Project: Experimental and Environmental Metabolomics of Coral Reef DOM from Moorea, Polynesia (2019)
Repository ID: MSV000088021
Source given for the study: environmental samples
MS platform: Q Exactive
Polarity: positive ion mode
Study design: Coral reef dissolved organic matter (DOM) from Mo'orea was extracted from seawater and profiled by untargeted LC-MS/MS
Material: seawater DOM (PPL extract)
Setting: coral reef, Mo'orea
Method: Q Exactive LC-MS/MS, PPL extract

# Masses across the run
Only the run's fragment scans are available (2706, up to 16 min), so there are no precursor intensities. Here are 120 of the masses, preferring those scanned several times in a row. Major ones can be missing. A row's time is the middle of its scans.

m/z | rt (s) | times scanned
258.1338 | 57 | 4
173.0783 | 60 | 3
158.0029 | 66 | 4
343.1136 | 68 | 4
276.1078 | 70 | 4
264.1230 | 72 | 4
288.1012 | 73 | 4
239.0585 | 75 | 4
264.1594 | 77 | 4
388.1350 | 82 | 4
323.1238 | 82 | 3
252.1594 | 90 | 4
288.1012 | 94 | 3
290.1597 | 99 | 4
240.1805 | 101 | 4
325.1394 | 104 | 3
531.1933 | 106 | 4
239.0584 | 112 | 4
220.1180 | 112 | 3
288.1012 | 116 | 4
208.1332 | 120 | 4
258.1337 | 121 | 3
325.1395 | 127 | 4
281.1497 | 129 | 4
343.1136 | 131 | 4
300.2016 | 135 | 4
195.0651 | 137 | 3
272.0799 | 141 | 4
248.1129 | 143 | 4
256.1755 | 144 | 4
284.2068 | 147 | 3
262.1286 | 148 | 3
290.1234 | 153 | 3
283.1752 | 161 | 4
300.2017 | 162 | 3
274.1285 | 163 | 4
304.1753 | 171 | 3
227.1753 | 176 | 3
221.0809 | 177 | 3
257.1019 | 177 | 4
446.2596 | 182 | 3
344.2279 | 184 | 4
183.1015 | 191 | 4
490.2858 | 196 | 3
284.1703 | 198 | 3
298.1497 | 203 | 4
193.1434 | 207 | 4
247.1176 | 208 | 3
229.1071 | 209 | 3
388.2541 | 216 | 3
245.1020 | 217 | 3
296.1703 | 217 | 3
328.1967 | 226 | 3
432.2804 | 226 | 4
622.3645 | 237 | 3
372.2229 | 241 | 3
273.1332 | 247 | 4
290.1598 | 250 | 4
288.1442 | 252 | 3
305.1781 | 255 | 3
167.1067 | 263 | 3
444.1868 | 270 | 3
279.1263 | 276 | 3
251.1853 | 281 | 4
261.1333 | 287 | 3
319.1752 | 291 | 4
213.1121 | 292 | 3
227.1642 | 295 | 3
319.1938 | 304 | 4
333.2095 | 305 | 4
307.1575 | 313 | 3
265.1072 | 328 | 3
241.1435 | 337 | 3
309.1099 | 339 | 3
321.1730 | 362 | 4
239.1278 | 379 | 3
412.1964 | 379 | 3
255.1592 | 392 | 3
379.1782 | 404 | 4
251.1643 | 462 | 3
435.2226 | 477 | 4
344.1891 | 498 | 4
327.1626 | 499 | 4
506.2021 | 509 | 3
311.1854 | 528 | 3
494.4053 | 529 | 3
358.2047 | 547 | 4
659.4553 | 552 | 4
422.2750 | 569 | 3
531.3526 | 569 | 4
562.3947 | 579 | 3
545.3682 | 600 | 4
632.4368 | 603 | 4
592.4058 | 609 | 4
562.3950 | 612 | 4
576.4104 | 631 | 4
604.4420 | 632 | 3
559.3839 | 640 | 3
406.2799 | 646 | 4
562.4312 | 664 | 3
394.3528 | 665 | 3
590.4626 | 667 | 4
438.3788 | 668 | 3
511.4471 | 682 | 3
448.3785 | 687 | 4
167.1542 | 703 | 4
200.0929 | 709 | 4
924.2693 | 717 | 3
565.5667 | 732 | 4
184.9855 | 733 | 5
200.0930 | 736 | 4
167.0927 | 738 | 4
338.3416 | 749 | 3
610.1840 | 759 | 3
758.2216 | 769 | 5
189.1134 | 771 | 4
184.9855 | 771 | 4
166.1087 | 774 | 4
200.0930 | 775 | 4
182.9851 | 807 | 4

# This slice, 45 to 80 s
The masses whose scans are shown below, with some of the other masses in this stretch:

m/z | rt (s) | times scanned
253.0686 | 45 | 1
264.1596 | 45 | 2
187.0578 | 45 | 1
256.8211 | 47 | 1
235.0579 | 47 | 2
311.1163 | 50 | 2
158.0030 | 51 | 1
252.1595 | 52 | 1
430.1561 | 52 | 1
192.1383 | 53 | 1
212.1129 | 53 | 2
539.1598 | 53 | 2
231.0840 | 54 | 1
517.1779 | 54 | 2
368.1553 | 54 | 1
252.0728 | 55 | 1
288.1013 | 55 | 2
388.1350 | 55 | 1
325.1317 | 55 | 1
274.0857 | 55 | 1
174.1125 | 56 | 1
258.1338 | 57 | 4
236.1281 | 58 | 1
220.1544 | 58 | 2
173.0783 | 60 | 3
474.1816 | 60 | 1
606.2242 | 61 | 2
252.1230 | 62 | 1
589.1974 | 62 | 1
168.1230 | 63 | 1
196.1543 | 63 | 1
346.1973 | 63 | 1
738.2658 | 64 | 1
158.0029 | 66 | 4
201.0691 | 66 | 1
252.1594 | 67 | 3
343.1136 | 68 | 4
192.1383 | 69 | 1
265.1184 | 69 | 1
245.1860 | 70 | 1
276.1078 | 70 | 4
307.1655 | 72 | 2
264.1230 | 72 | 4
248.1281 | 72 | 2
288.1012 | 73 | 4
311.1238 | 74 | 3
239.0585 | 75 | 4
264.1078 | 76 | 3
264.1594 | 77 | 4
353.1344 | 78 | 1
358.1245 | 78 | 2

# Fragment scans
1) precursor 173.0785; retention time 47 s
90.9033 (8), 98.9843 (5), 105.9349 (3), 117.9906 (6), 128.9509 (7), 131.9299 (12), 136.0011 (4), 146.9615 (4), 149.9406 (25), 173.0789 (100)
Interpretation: Likely inorganic or metal-containing ion. This scan alone may not settle the call.

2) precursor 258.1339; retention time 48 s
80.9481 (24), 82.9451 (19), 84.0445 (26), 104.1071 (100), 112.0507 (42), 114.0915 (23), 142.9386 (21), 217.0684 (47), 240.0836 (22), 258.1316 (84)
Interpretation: By mass alone: 114.0915 C6H12NO+, 112.0507 C4H6N3O+, 104.1071 C5H14NO+, 84.0445 C4H6NO+.

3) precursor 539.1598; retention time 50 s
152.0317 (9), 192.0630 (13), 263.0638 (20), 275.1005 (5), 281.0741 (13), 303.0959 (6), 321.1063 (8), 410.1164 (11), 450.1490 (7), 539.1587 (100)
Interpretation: Neutral losses: C5H7NO3 to 410.1164. Fragment formulas: 281.0741 C10H14N2NaO6+, 263.0638 C10H12N2NaO5+, 192.0630 C8H11NNaO3+. Best ion formula, uncertain: C20H28N4NaO12+.

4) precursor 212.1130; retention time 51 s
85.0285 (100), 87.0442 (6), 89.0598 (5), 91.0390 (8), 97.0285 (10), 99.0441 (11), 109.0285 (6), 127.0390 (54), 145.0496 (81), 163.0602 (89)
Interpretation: [M+NH4]+ of C7H14O6; a weak lead is Methyl beta-galactoside, COC1OC(CO)C(O)C(O)C1O or something close to it. Class: Organooxygen compounds.

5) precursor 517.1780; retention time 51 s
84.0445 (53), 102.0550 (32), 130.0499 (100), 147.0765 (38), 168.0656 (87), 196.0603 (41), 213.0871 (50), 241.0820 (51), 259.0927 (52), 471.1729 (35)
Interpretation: Neutral losses: CH2O2 to 471.1729. Peaks explained: 259.0927 C10H15N2O6+, 168.0656 C8H10NO3+, 130.0499 C5H8NO3+, 84.0445 C4H6NO+. Best ion formula, uncertain: C20H29N4O12+. Class: Carboxylic acids and derivatives.

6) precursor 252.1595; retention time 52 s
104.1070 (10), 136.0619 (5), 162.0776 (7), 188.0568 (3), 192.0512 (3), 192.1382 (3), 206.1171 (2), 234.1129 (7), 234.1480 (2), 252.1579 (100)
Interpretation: Neutral losses: H2O to 234.1480, C2H6O to 206.1171, C2H4O2 to 192.1382. By mass alone: 104.1070 C5H14NO+.

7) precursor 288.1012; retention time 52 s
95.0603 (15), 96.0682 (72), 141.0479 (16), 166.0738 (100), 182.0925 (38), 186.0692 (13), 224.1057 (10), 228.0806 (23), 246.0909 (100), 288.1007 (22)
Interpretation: Neutral losses: C2H2O to 246.0909, C2H4O2 to 228.0806. Fragments: 246.0909 C9H16N3O3S+, 182.0925 C8H12N3O2+. Likely formula C11H17N3O4S ([M+H]+, ion C11H18N3O4S+). Class: Carboxylic acids and derivatives.

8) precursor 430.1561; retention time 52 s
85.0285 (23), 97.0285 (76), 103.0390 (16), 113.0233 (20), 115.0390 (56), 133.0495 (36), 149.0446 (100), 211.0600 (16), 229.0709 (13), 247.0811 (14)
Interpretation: Fragment formulas: 149.0446 C5H9O5+, 133.0495 C5H9O4+, 115.0390 C5H7O3+, 113.0233 C5H5O3+, 97.0285 C5H5O2+, 85.0285 C4H5O2+. Likely formula C15H24O13 ([M+NH4]+, ion C15H28NO13+).

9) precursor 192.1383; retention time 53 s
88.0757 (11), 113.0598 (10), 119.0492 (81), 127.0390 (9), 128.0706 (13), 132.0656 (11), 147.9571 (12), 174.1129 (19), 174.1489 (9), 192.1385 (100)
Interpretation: Fragments: 119.0492 C8H7O+, 88.0757 C4H10NO+. Tentatively DEET, CCN(CC)C(=O)c1cccc(C)c1 (C12H17NO, [M+H]+).

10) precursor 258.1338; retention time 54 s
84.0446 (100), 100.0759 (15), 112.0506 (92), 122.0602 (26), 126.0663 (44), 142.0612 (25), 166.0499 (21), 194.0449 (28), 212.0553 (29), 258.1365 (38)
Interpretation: Best ion formula, uncertain: C12H20NO5+. This ion alone may not settle the call.

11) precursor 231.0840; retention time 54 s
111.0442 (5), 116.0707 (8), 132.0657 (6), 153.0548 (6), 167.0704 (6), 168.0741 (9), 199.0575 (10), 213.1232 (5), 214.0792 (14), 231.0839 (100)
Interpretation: Neutral losses: CH4O to 199.0575.

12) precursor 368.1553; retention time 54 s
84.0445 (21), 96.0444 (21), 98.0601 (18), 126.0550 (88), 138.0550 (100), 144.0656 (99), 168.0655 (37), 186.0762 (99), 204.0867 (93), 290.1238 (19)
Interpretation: Peaks explained: 186.0762 C8H12NO4+, 144.0656 C6H10NO3+, 138.0550 C7H8NO2+. Likely formula C14H25NO10 ([M+H]+, ion C14H26NO10+).

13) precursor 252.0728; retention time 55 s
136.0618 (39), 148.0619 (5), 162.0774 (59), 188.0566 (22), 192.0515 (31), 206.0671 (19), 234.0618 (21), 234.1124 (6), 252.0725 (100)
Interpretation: Neutral losses: H2O to 234.0618, CH2O2 to 206.0671, C2H4O2 to 192.0515, CH2O2 + H2O to 188.0566. Assigned ions: 192.0515 C7H6N5O2+, 188.0566 C8H6N5O+, 162.0774 C7H8N5+, 136.0618 C5H6N5+. Likely 2-(9H-purin-6-ylamino)butanedioic acid, O=C(O)CC(Nc1ncnc2[nH]cnc12)C(=O)O (C9H9N5O4, [M+H]+).
Candidates for C9H9N5O4 [M+H]+, with the chance of each:
2-(9H-purin-6-ylamino)butanedioic acid, O=C(O)CC(Nc1ncnc2[nH]cnc12)C(=O)O 70%
not listed 30%

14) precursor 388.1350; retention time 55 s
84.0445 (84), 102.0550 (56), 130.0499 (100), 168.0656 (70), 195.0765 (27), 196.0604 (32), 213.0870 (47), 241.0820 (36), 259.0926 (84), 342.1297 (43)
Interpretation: Peaks explained: 259.0926 C10H15N2O6+, 213.0870 C9H13N2O4+, 168.0656 C8H10NO3+, 130.0499 C5H8NO3+, 102.0550 C4H8NO2+, 84.0445 C4H6NO+. The ion is C15H22N3O9+. Class: Carboxylic acids and derivatives.

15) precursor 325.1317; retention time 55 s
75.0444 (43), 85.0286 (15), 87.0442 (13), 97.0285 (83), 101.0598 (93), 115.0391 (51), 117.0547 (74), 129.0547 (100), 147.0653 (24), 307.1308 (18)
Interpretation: By mass alone: 129.0547 C6H9O3+, 117.0547 C5H9O3+, 115.0391 C5H7O3+, 101.0598 C5H9O2+, 97.0285 C5H5O2+. Ranked ion formulas (unconfirmed): C13H25O7S+, score 0.31.

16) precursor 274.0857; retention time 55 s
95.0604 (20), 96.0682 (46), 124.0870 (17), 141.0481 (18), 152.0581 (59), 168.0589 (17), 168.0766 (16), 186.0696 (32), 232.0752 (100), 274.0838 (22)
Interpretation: Likely formula C10H15N3O4S ([M+H]+, ion C10H16N3O4S+). Class: Carboxylic acids and derivatives.

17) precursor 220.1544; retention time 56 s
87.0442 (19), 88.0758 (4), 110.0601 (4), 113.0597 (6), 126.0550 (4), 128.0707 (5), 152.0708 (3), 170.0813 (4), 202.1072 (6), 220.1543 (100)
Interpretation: Likely formula C10H21NO4 ([M+H]+, ion C10H22NO4+). This scan alone may not settle the call.
Candidates for C10H21NO4 [M+H]+, with the chance of each:
6-[bis(2-hydroxyethyl)amino]hexanoic acid, O=C(O)CCCCCN(CCO)CCO 20%
not listed 80%

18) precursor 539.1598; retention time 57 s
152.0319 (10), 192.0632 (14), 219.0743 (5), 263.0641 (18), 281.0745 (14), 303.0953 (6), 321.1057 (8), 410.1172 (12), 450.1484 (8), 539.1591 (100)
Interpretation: Neutral losses: C5H7NO3 to 410.1172. Fragments: 263.0641 C10H12N2NaO5+, 192.0632 C8H11NNaO3+. Best ion formula, uncertain: C20H28N4NaO12+.

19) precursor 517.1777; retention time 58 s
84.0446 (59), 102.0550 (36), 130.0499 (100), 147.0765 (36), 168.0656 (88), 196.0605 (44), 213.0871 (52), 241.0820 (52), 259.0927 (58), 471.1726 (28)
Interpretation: Neutral losses: CH2O2 to 471.1726. Assigned product ions: 168.0656 C8H10NO3+, 130.0499 C5H8NO3+. Best ion formula, uncertain: C20H29N4O12+. Class: Carboxylic acids and derivatives.

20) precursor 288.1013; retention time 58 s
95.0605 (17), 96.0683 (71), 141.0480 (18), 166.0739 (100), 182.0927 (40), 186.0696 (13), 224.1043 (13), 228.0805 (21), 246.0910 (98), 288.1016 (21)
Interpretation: Neutral losses: C2H2O to 246.0910, C2H4O2 to 228.0805. Likely formula C11H17N3O4S ([M+H]+, ion C11H18N3O4S+).

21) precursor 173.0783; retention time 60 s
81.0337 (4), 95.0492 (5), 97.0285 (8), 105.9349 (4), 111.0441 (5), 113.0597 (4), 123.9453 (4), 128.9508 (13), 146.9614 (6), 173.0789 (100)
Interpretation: By mass alone: 97.0285 C5H5O2+.

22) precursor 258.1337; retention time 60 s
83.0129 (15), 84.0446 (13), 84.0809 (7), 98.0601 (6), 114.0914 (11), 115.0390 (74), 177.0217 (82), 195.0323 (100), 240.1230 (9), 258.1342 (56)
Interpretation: Best ion formula, uncertain: C12H20NO5+. This scan alone may not settle the call.

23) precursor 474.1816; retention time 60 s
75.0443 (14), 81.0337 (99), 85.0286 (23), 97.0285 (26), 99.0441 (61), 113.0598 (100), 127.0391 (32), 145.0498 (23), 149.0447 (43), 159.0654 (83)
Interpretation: Assigned product ions: 159.0654 C7H11O4+, 149.0447 C5H9O5+, 127.0391 C6H7O3+, 113.0598 C6H9O2+, 99.0441 C5H7O2+, 81.0337 C5H5O+. Likely formula C17H28O14 ([M+NH4]+, ion C17H32NO14+).

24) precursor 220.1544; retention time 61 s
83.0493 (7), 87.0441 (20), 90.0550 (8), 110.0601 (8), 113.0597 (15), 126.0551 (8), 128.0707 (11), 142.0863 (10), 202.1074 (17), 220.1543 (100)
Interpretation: Likely formula C10H21NO4 ([M+H]+, ion C10H22NO4+). This scan alone may not settle the call.

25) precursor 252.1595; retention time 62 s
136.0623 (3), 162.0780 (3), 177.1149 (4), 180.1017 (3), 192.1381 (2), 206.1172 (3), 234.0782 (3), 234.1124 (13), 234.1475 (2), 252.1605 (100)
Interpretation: Neutral losses: C2H6O to 206.1172, C2H4O2 to 192.1381. The ion is C14H22NO3+. This ion alone may not settle the call.

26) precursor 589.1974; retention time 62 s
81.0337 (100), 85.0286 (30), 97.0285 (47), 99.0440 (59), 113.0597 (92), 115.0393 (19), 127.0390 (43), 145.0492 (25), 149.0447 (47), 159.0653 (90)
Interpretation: Best ion formula, uncertain: C22H37O18+.

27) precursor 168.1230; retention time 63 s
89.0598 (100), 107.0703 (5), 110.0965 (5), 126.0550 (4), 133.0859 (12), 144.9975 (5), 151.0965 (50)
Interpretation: Neutral losses: NH3 to 151.0965, H2O + NH3 to 133.0859. Fragment formulas: 151.0965 C6H15O4+, 133.0859 C6H13O3+, 107.0703 C4H11O3+, 89.0598 C4H9O2+. Likely Triethylene glycol, OCCOCCOCCO (C6H14O4, [M+NH4]+).
Candidates for C6H14O4 [M+NH4]+, with the chance of each:
Triethylene glycol, OCCOCCOCCO 81%
not listed 19%

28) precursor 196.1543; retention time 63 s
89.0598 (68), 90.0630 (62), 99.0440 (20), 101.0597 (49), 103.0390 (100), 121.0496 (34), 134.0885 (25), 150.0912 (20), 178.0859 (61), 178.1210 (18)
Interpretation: Best ion formula, uncertain: C8H22NO4+. This scan alone may not settle the call.

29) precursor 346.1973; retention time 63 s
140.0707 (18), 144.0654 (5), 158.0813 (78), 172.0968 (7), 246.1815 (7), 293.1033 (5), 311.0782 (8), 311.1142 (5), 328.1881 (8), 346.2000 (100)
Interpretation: Neutral losses: H2O to 328.1881. By mass alone: 172.0968 C8H14NO3+, 158.0813 C7H12NO3+, 144.0654 C6H10NO3+, 140.0707 C7H10NO2+. Ranked ion formulas (unconfirmed): C15H28N3O6+, score 0.86. The first would be C15H27N3O6 as [M+H]+.

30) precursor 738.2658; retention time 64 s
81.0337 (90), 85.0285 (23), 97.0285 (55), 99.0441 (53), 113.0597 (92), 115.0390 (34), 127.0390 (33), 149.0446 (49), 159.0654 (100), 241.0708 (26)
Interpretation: Likely formula C27H44O22 ([M+NH4]+, ion C27H48NO22+).

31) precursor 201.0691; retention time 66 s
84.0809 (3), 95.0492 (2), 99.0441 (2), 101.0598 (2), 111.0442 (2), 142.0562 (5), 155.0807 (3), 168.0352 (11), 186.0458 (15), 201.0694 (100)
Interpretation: Best ion formula, uncertain: C8H13N2O2S+.

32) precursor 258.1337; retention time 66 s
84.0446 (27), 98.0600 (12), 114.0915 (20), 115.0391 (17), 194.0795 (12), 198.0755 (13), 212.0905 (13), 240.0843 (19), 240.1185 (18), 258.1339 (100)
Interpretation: Likely formula C12H19NO5 ([M+H]+, ion C12H20NO5+).

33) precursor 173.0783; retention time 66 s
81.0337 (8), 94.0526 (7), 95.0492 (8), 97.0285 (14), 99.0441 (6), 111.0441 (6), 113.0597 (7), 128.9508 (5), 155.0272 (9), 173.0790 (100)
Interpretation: Appears at about the same time as scan 27, and together they fit one molecule, C6H14O4, as [M+NH4]+ there and [M+Na]+ here. That would make the ion C6H14NaO4+.

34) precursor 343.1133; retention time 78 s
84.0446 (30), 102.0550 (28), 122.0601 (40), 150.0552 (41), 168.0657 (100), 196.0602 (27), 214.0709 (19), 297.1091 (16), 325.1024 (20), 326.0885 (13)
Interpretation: Assigned product ions: 168.0657 C8H10NO3+, 150.0552 C8H8NO2+. Likely formula C14H18N2O8 ([M+H]+, ion C14H19N2O8+). Class: Carboxylic acids and derivatives.

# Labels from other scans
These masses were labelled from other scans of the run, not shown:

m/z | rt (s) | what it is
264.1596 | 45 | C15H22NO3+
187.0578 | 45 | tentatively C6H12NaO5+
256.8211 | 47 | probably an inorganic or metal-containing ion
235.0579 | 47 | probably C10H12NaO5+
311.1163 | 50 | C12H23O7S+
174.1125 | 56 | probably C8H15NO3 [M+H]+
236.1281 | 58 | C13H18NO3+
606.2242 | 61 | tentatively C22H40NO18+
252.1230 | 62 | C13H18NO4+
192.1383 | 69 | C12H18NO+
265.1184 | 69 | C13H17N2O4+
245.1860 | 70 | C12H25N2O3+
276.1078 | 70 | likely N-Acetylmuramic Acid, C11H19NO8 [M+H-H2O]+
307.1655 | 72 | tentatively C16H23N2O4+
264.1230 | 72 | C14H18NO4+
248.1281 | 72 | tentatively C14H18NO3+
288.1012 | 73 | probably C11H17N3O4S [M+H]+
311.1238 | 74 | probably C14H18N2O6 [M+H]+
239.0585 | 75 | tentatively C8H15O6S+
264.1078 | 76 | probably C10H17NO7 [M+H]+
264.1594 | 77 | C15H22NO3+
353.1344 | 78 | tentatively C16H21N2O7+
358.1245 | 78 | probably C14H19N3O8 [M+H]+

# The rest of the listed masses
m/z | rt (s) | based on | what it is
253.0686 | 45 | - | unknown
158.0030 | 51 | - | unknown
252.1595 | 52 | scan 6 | unknown
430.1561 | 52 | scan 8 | probably C15H24O13 [M+NH4]+
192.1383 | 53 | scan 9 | tentatively DEET, C12H17NO [M+H]+
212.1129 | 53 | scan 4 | tentatively Methyl beta-galactoside or an isomer, C7H14O6 [M+NH4]+
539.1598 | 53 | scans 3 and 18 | tentatively C20H28N4NaO12+
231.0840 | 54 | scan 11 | unknown
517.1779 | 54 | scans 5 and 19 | tentatively C20H29N4O12+
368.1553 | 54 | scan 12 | probably C14H25NO10 [M+H]+
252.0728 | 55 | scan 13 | likely 2-(9H-purin-6-ylamino)butanedioic acid, C9H9N5O4 [M+H]+
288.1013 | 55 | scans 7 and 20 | probably C11H17N3O4S [M+H]+
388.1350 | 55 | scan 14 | C15H22N3O9+
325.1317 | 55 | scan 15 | unknown
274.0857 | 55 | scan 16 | probably C10H15N3O4S [M+H]+
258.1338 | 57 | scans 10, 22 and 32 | probably C12H19NO5 [M+H]+
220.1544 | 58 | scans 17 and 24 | probably C10H21NO4 [M+H]+
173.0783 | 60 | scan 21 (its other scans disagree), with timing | probably [M+Na]+ of the molecule that gives 168.1230 (likely Triethylene glycol), usually a lab contaminant
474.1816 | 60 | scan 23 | probably C17H28O14 [M+NH4]+
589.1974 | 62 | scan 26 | tentatively C22H37O18+
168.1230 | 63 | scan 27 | likely Triethylene glycol, C6H14O4 [M+NH4]+, usually a lab contaminant
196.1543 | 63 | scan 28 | tentatively C8H22NO4+
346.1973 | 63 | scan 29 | unknown
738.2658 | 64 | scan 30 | probably C27H44O22 [M+NH4]+
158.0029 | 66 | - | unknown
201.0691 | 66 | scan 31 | tentatively C8H13N2O2S+
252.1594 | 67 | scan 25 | probably C14H22NO3+
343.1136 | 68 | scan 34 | probably C14H18N2O8 [M+H]+

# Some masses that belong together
- At 63 s, 2 masses probably come from one molecule, likely Triethylene glycol (C6H14O4), usually a lab contaminant: 168.1230 [M+NH4]+ and 173.0783 [M+Na]+.